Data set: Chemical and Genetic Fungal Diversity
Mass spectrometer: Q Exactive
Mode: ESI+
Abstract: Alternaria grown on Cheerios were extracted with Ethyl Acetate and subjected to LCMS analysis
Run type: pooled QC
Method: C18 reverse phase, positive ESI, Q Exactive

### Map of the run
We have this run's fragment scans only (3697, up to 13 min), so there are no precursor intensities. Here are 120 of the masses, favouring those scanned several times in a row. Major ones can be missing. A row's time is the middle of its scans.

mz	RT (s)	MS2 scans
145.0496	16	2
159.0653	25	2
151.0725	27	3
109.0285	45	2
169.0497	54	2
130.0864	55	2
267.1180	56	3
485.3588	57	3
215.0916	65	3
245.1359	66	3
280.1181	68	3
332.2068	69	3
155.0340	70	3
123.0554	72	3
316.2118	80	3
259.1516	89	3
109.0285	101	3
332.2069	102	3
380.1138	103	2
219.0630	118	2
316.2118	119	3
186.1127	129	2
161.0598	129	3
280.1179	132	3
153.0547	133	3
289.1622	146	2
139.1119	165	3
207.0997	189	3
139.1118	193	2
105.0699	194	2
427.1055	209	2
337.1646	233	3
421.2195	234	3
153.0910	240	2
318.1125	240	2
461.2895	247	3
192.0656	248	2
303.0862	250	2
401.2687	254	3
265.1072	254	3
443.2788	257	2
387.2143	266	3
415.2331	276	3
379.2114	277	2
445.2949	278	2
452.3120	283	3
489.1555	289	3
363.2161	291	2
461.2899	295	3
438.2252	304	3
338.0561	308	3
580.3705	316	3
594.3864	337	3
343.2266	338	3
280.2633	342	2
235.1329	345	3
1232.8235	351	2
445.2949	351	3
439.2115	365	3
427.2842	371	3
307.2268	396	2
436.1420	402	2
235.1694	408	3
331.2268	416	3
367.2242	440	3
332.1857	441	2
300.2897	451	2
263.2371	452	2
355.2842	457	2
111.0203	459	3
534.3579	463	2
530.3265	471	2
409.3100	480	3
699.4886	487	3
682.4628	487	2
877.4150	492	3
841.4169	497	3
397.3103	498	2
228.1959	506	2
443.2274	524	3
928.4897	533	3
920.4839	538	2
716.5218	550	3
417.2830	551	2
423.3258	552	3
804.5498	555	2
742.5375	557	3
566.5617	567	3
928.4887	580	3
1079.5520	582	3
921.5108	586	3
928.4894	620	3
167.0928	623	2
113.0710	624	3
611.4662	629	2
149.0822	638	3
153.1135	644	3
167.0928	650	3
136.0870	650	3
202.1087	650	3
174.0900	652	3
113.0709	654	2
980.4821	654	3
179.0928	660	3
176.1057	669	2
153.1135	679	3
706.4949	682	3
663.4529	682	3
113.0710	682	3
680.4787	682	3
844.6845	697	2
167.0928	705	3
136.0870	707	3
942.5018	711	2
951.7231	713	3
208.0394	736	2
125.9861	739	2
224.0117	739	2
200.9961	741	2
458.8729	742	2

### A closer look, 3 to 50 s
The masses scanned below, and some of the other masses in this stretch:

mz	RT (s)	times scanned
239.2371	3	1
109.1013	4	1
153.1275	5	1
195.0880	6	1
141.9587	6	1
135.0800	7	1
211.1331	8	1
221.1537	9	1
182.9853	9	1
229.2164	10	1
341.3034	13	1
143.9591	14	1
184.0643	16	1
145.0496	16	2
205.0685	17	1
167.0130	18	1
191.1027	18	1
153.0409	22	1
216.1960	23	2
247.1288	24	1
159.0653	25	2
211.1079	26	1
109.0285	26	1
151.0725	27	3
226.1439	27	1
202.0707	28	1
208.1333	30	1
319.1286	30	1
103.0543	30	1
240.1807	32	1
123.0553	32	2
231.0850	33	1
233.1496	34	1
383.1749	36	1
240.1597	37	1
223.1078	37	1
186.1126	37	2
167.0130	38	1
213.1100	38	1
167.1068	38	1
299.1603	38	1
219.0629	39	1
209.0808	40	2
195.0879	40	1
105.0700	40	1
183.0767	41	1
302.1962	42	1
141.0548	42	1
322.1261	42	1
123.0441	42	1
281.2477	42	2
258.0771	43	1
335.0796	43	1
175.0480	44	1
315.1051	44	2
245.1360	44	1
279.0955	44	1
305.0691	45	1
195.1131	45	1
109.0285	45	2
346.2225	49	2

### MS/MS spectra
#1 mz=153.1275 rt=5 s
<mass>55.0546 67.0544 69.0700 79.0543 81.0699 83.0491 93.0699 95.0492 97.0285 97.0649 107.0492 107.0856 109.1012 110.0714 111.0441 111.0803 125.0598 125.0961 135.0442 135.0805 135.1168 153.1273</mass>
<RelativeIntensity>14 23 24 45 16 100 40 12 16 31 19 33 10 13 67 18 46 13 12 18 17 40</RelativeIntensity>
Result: Ion formula C10H17O+; adduct and structure open. Confidence 1.00.
Peak formulas, by exact mass: 55.0546 = C4H7+ (C6H10O lost); 67.0544 = C5H7+ (C5H10O lost); 69.0700 = C5H9+ (C5H8O lost); 79.0543 = C6H7+ (C4H10O lost); 81.0699 = C6H9+ (C4H8O lost); 83.0491 = C5H7O+ (C5H10 lost); 93.0699 = C7H9+ (C3H8O lost); 95.0492 = C6H7O+ (C4H10 lost); 97.0649 = C6H9O+ (C4H8 lost); 107.0856 = C8H11+ (C2H6O lost); 109.1012 = C8H13+ (C2H4O lost); 111.0803 = C7H11O+ (C3H6 lost); 125.0961 = C8H13O+ (C2H4 lost); 135.1168 = C10H15+ (H2O lost); 153.1273 = precursor

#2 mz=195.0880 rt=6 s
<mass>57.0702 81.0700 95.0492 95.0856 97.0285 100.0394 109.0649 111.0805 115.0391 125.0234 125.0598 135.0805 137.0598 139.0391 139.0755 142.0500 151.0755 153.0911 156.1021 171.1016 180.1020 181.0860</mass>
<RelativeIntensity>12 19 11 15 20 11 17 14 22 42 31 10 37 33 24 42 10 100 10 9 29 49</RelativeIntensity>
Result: By mass alone: 156.1021 C8H14NO2+, 151.0755 C9H11O2+, 142.0500 C6H8NO3+, 139.0391 C7H7O3+, 135.0805 C9H11O+, 125.0598 C7H9O2+, 125.0234 C6H5O3+, 100.0394 C4H6NO2+, 57.0702 C4H9+. No confident formula. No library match.

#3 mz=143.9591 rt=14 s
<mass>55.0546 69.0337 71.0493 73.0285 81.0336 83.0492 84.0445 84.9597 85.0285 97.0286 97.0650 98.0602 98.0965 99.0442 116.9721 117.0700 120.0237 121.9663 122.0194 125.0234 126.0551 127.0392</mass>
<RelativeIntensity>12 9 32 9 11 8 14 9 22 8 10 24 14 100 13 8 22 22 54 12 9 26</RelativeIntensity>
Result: No confident formula. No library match.

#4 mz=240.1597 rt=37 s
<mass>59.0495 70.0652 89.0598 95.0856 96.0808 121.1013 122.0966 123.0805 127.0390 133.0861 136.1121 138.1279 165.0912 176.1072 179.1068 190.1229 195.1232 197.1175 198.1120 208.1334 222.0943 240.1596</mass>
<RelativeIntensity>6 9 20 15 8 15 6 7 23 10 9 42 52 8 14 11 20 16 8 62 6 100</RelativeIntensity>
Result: Ion formula C13H22NO3+; adduct and structure open. Confidence 0.99.
Peak formulas, by exact mass: 59.0495 = C3H7O+; 70.0652 = C4H8N+; 95.0856 = C7H11+; 96.0808 = C6H10N+; 121.1013 = C9H13+; 122.0966 = C8H12N+; 123.0805 = C8H11O+; 127.0390 = C6H7O3+; 136.1121 = C9H14N+; 138.1279 = C9H16N+; 165.0912 = C10H13O2+ (C3H9NO lost); 176.1072 = C11H14NO+; 179.1068 = C11H15O2+ (C2H7NO lost); 190.1229 = C12H16NO+; 197.1175 = C11H17O3+ (C2H5N lost); 198.1120 = C10H16NO3+ (C3H6 lost); 208.1334 = C12H18NO2+ (CH4O lost); 240.1596 = precursor

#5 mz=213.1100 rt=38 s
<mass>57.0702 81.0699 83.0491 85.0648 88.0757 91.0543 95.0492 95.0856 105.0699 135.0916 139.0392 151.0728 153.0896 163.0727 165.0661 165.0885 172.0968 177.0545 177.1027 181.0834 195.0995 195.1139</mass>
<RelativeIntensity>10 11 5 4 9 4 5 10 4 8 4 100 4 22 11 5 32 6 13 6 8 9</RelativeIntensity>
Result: By mass alone: 172.0968 C8H14NO3+, 135.0916 C8H11N2+, 88.0757 C4H10NO+, 57.0702 C4H9+. No confident formula. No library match.

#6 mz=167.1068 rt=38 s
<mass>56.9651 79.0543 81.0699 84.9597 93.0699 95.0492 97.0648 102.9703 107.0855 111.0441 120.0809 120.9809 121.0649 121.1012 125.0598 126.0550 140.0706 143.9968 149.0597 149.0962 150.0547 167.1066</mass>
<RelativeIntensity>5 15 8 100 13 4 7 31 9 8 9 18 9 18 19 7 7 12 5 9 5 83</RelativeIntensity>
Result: C10H15O2+; most likely C10H14O2 as [M+H]+. No structure assigned. Some main peaks are unassigned, so the spectrum may be mixed.

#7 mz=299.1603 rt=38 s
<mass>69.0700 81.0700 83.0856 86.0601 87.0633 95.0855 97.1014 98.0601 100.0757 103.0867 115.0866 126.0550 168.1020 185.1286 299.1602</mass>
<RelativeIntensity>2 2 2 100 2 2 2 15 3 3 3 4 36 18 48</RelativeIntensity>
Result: Best ion formula, uncertain: C14H23N2O5+. Confidence 0.71.
Peak formulas, by exact mass: 86.0601 = C4H8NO+; 98.0601 = C5H8NO+; 126.0550 = C6H8NO2+; 168.1020 = C9H14NO2+; 185.1286 = C9H17N2O2+; 299.1602 = precursor

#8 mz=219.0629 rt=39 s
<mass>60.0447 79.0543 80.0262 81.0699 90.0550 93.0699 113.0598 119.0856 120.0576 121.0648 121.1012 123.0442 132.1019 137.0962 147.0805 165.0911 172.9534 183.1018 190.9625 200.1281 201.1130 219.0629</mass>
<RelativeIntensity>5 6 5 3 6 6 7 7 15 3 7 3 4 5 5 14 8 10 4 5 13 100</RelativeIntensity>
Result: By mass alone: 123.0442 C7H7O2+, 121.0648 C8H9O+, 119.0856 C9H11+, 113.0598 C6H9O2+, 93.0699 C7H9+, 90.0550 C3H8NO2+, 81.0699 C6H9+, 79.0543 C6H7+, 60.0447 C2H6NO+. No confident formula. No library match.

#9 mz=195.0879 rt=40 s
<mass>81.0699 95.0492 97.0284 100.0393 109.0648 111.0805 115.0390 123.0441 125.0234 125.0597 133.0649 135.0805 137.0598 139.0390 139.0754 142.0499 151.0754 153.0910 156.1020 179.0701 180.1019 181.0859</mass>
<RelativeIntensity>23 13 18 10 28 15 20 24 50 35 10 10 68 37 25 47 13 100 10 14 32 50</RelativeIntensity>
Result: By mass alone: 156.1020 C8H14NO2+, 142.0499 C6H8NO3+, 139.0390 C7H7O3+, 135.0805 C9H11O+, 125.0597 C7H9O2+, 125.0234 C6H5O3+, 123.0441 C7H7O2+, 100.0393 C4H6NO2+. No confident formula. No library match.

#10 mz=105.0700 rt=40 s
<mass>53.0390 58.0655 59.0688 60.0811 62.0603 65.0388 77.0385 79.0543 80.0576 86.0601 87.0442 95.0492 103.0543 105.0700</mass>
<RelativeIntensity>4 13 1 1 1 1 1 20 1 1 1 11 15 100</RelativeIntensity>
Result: Ion formula C8H9+; adduct and structure open.

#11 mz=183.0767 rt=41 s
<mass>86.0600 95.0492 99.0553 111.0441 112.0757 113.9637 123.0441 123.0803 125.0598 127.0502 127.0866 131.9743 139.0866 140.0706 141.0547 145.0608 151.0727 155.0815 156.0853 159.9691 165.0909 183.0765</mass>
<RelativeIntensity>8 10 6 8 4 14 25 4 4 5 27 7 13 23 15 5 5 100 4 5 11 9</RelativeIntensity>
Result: Best ion formula, uncertain: C8H11N2O3+. Confidence 0.81.
Peak formulas, by exact mass: 86.0600 = C4H8NO+ (C4H3NO2 lost); 95.0492 = C6H7O+ (C2H4N2O2 lost); 99.0553 = C4H7N2O+ (C4H4O2 lost); 111.0441 = C6H7O2+ (C2H4N2O lost); 112.0757 = C6H10NO+ (C2HNO2 lost); 123.0441 = C7H7O2+ (CH4N2O lost); 125.0598 = C7H9O2+ (CH2N2O lost); 127.0502 = C5H7N2O2+ (C3H4O lost); 127.0866 = C6H11N2O+ (C2O2 lost); 139.0866 = C7H11N2O+ (CO2 lost); 140.0706 = C7H10NO2+ (HNCO lost); 141.0547 = C7H9O3+ (CH2N2 lost); 145.0608 = C5H9N2O3+ (C3H2 lost); 155.0815 = C7H11N2O2+ (CO lost); 183.0765 = precursor

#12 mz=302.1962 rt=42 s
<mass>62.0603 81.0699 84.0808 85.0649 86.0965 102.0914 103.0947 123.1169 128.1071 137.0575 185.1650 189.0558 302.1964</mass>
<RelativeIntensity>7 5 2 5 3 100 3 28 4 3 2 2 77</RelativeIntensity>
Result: Tentatively CC1(C)CC(OC(=O)CCC(=O)O)CC(C)(C)N1CCO (C15H27NO5, [M+H]+). Confidence 0.64.
Peak formulas, by exact mass: 62.0603 = C2H8NO+; 81.0699 = C6H9+; 85.0649 = C5H9O+; 102.0914 = C5H12NO+; 123.1169 = C9H15+; 128.1071 = C7H14NO+; 302.1964 = precursor
Ranked candidates for C15H27NO5 [M+H]+: CC1(C)CC(OC(=O)CCC(=O)O)CC(C)(C)N1CCO (0.64); CC1(C)CC(O)CC(C)(C)N1CCOC(=O)CCC(=O)O (0.05); CCON1C(C)(C)CC(OC(=O)CCC(=O)O)CC1(C)C (0.04); CC(O)N1C(C)(C)CC(OC(=O)CCC(=O)O)CC1(C)C (0.03); none of these (0.24)

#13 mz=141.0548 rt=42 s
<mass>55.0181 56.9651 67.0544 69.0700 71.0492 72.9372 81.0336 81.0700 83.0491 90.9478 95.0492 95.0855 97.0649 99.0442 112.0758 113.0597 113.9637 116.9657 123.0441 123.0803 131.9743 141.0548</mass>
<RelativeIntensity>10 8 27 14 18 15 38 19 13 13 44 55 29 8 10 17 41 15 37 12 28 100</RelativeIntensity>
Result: Best ion formula, uncertain: C7H9O3+. Confidence 0.90.
Peak formulas, by exact mass: 55.0181 = C3H3O+ (C4H6O2 lost); 67.0544 = C5H7+ (C2H2O3 lost); 69.0700 = C5H9+ (C2O3 lost); 71.0492 = C4H7O+ (C3H2O2 lost); 81.0336 = C5H5O+ (C2H4O2 lost); 83.0491 = C5H7O+ (C2H2O2 lost); 95.0492 = C6H7O+ (CH2O2 lost); 97.0649 = C6H9O+ (CO2 lost); 99.0442 = C5H7O2+ (C2H2O lost); 113.0597 = C6H9O2+ (CO lost); 123.0441 = C7H7O2+ (H2O lost); 141.0548 = precursor

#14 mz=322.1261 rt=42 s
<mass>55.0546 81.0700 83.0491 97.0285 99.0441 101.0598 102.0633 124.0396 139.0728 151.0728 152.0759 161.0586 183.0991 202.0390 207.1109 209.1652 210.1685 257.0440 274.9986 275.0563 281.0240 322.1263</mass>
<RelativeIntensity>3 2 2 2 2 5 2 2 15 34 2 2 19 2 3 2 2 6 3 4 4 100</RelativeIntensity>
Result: Best ion formula, uncertain: C14H21NNaO6+. Another ion of the same compound would help confirm this. Confidence 0.75.
Peak formulas, by exact mass: 55.0546 = C4H7+; 81.0700 = C6H9+; 83.0491 = C5H7O+; 97.0285 = C5H5O2+; 99.0441 = C5H7O2+; 101.0598 = C5H9O2+; 124.0396 = C6H6NO2+; 139.0728 = C6H12NaO2+; 151.0728 = C7H12NaO2+; 183.0991 = C8H16NaO3+; 322.1263 = precursor

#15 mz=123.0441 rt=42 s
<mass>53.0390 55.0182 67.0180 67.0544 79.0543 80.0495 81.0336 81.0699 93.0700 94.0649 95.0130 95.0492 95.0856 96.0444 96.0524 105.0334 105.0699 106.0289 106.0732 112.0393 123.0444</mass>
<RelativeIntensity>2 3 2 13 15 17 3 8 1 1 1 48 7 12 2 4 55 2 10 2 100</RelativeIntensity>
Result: Best ion formula, uncertain: C7H7O2+.

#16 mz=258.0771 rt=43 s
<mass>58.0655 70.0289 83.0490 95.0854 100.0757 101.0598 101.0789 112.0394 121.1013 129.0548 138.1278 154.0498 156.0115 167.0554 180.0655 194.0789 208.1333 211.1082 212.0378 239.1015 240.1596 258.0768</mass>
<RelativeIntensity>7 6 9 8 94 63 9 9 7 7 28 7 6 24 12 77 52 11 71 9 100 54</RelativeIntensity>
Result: Best ion formula, uncertain: C9H17NNaO4S+. Confidence 0.77.
Peak formulas, by exact mass: 58.0655 = C3H8N+; 70.0289 = C3H4NO+; 83.0490 = C5H7O+; 95.0854 = C7H11+; 100.0757 = C5H10NO+; 101.0598 = C5H9O2+; 112.0394 = C5H6NO2+; 121.1013 = C9H13+; 129.0548 = C6H9O3+; 138.1278 = C9H16N+; 154.0498 = C7H8NO3+; 156.0115 = C6H6NO2S+; 194.0789 = C8H13NNaO3+ (CH4OS lost); 258.0768 = precursor

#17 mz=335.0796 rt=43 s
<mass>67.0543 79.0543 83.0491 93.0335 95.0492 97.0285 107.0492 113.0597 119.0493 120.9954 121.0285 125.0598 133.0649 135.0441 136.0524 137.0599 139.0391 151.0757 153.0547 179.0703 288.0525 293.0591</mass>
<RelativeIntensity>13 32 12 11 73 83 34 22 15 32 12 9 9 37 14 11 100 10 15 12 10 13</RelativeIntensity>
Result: C13H19O8S+ fits the precursor's mass; [M+H]+ of C13H18O8S. Structure not assigned.
Peak formulas, by exact mass: 67.0543 = C5H7+; 79.0543 = C6H7+; 83.0491 = C5H7O+; 93.0335 = C6H5O+; 95.0492 = C6H7O+; 97.0285 = C5H5O2+; 107.0492 = C7H7O+; 113.0597 = C6H9O2+; 119.0493 = C8H7O+; 120.9954 = C3H5O3S+; 121.0285 = C7H5O2+; 125.0598 = C7H9O2+; 133.0649 = C9H9O+; 135.0441 = C8H7O2+; 136.0524 = C8H8O2+•; 137.0599 = C8H9O2+; 139.0391 = C7H7O3+; 151.0757 = C9H11O2+; 153.0547 = C8H9O3+; 179.0703 = C10H11O3+

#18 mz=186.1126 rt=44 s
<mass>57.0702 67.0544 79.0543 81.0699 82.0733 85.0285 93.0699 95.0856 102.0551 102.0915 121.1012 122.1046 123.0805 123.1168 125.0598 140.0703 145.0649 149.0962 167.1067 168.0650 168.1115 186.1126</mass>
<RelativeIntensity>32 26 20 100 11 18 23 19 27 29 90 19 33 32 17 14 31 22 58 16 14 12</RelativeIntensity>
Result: C9H16NO3+; most likely C9H15NO3 as [M+H]+. No structure assigned. This scan alone may not settle the call. Confidence 0.77.
Peak formulas, by exact mass: 57.0702 = C4H9+; 67.0544 = C5H7+; 79.0543 = C6H7+; 81.0699 = C6H9+; 85.0285 = C4H5O2+; 93.0699 = C7H9+ (C2H7NO3 lost); 95.0856 = C7H11+ (C2H5NO3 lost); 102.0551 = C4H8NO2+ (C5H8O lost); 102.0915 = C5H12NO+ (C4H4O2 lost); 123.0805 = C8H11O+ (CH5NO2 lost); 125.0598 = C7H9O2+ (C2H7NO lost); 140.0703 = C7H10NO2+ (C2H6O lost); 186.1126 = precursor
Ranked candidates for C9H15NO3 [M+H]+: CC(=O)CC(=O)NC(=O)CC(C)C (in silico) (0.06); 2-methyl-N-(3-oxobutanoyl)butanamide, CCC(C)C(=O)NC(=O)CC(C)=O (0.05); N-(3-oxobutanoyl)pentanamide, CCCCC(=O)NC(=O)CC(C)=O (0.04); none of these (0.85)

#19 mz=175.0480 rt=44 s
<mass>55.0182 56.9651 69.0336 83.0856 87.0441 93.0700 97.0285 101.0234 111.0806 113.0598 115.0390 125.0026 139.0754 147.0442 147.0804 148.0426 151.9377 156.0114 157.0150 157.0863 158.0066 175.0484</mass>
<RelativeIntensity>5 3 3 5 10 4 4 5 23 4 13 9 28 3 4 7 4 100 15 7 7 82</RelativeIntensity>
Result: Ion formula C7H8N2NaO2+; adduct and structure open. Another ion of the same compound would help confirm this.

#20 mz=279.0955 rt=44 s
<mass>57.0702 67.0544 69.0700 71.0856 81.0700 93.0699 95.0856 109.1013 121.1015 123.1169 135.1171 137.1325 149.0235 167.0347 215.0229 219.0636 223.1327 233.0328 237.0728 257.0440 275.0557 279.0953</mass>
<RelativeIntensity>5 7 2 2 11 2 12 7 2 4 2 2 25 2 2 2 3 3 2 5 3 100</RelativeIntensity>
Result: By mass alone: 95.0856 C7H11+, 93.0699 C7H9+, 81.0700 C6H9+, 71.0856 C5H11+, 69.0700 C5H9+, 67.0544 C5H7+, 57.0702 C4H9+. No confident formula. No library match.

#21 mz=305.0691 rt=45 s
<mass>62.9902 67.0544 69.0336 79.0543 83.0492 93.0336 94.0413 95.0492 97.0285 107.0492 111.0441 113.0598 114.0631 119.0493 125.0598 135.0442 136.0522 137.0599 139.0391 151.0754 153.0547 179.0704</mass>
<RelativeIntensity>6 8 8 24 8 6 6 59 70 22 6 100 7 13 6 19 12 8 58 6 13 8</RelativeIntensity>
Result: Best ion formula, uncertain: C12H17O7S+. Another ion of the same compound would help confirm this. Confidence 0.62.
Peak formulas, by exact mass: 62.9902 = CH3OS+; 67.0544 = C5H7+; 69.0336 = C4H5O+; 79.0543 = C6H7+; 83.0492 = C5H7O+; 93.0336 = C6H5O+; 95.0492 = C6H7O+; 97.0285 = C5H5O2+; 107.0492 = C7H7O+; 111.0441 = C6H7O2+; 113.0598 = C6H9O2+; 119.0493 = C8H7O+; 125.0598 = C7H9O2+; 135.0442 = C8H7O2+; 136.0522 = C8H8O2+•; 137.0599 = C8H9O2+; 139.0391 = C7H7O3+; 151.0754 = C9H11O2+; 153.0547 = C8H9O3+; 179.0704 = C10H11O3+

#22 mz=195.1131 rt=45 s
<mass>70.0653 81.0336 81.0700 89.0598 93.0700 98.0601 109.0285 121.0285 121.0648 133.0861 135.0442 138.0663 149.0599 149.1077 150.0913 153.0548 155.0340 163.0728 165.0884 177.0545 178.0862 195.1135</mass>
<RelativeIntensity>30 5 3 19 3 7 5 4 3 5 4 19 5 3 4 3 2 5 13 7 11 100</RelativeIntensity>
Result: C10H15N2O2+; most likely C10H14N2O2 as [M+H]+. No structure assigned. Confidence 0.79.
Peak formulas, by exact mass: 70.0653 = C4H8N+; 81.0336 = C5H5O+; 81.0700 = C6H9+; 93.0700 = C7H9+; 98.0601 = C5H8NO+ (C5H7NO lost); 109.0285 = C6H5O2+ (C4H10N2 lost); 121.0285 = C7H5O2+ (C3H10N2 lost); 121.0648 = C8H9O+ (C2H6N2O lost); 135.0442 = C8H7O2+ (C2H8N2 lost); 149.0599 = C9H9O2+ (CH6N2 lost); 149.1077 = C9H13N2+ (CH2O2 lost); 150.0913 = C9H12NO+ (CH3NO lost); 178.0862 = C10H12NO2+ (NH3 lost); 195.1135 = precursor
Ranked candidates for C10H14N2O2 [M+H]+: O=C1C2CCCN2C(=O)C2CCCN12 (0.35); C=CCC1NC(=O)C2CCCN2C1=O (0.05); 3,7-diazatricyclo[4.2.2.22,5]dodecane-4,8-dione, O=C1NC2CCC1C1CCC2C(=O)N1 (0.04); 3,6-bis(prop-2-enyl)piperazine-2,5-dione, C=CCC1NC(=O)C(CC=C)NC1=O (0.04); none of these (0.52)

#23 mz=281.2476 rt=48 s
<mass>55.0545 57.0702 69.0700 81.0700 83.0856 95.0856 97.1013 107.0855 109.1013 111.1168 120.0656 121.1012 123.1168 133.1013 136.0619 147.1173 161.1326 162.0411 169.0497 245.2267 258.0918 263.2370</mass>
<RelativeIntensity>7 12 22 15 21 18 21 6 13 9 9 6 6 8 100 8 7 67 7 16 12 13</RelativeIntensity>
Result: Ion formula C18H33O2+; adduct and structure open.

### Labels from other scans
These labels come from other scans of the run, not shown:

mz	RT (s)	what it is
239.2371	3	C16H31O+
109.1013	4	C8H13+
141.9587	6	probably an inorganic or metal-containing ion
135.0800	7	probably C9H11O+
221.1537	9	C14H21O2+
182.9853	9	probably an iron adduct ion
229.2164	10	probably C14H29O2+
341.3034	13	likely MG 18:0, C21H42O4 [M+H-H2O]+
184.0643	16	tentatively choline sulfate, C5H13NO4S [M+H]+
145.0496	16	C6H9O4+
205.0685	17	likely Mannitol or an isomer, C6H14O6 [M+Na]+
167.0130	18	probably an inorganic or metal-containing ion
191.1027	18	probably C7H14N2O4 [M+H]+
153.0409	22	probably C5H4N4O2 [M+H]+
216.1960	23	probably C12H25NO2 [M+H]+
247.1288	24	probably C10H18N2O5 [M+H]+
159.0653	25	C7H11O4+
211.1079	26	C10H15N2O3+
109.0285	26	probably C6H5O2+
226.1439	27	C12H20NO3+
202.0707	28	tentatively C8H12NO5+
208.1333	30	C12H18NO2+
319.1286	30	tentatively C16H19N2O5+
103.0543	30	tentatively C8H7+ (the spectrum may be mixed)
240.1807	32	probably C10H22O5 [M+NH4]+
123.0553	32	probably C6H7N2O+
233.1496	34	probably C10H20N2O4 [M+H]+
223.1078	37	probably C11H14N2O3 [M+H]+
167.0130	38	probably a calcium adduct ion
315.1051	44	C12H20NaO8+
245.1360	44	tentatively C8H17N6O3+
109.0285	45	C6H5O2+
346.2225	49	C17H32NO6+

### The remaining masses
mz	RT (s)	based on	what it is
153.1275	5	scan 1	C10H17O+
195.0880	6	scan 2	no label
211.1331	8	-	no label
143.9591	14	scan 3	no label
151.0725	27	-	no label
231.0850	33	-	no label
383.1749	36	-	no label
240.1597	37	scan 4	C13H22NO3+
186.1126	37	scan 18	probably C9H15NO3 [M+H]+
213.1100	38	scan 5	no label
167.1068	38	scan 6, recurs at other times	probably C10H14O2 [M+H]+ (the spectrum may be mixed) (perhaps background, or a peak's tail)
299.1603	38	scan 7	tentatively C14H23N2O5+
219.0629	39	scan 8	no label
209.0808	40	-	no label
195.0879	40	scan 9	no label
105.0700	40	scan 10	probably C8H9+
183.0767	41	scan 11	tentatively C8H11N2O3+
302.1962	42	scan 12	tentatively CC1(C)CC(OC(=O)CCC(=O)O)CC(C)(C)N1CCO, C15H27NO5 [M+H]+, usually a lab contaminant
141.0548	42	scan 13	tentatively C7H9O3+
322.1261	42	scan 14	tentatively C14H21NNaO6+
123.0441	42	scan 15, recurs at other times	tentatively C7H7O2+ (perhaps background, or a peak's tail)
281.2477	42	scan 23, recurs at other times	probably C18H33O2+ (perhaps background, or a peak's tail)
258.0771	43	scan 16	tentatively C9H17NNaO4S+
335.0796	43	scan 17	probably C13H18O8S [M+H]+
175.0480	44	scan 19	probably C7H8N2NaO2+
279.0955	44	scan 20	no label
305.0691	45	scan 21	tentatively C12H17O7S+
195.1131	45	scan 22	probably C10H14N2O2 [M+H]+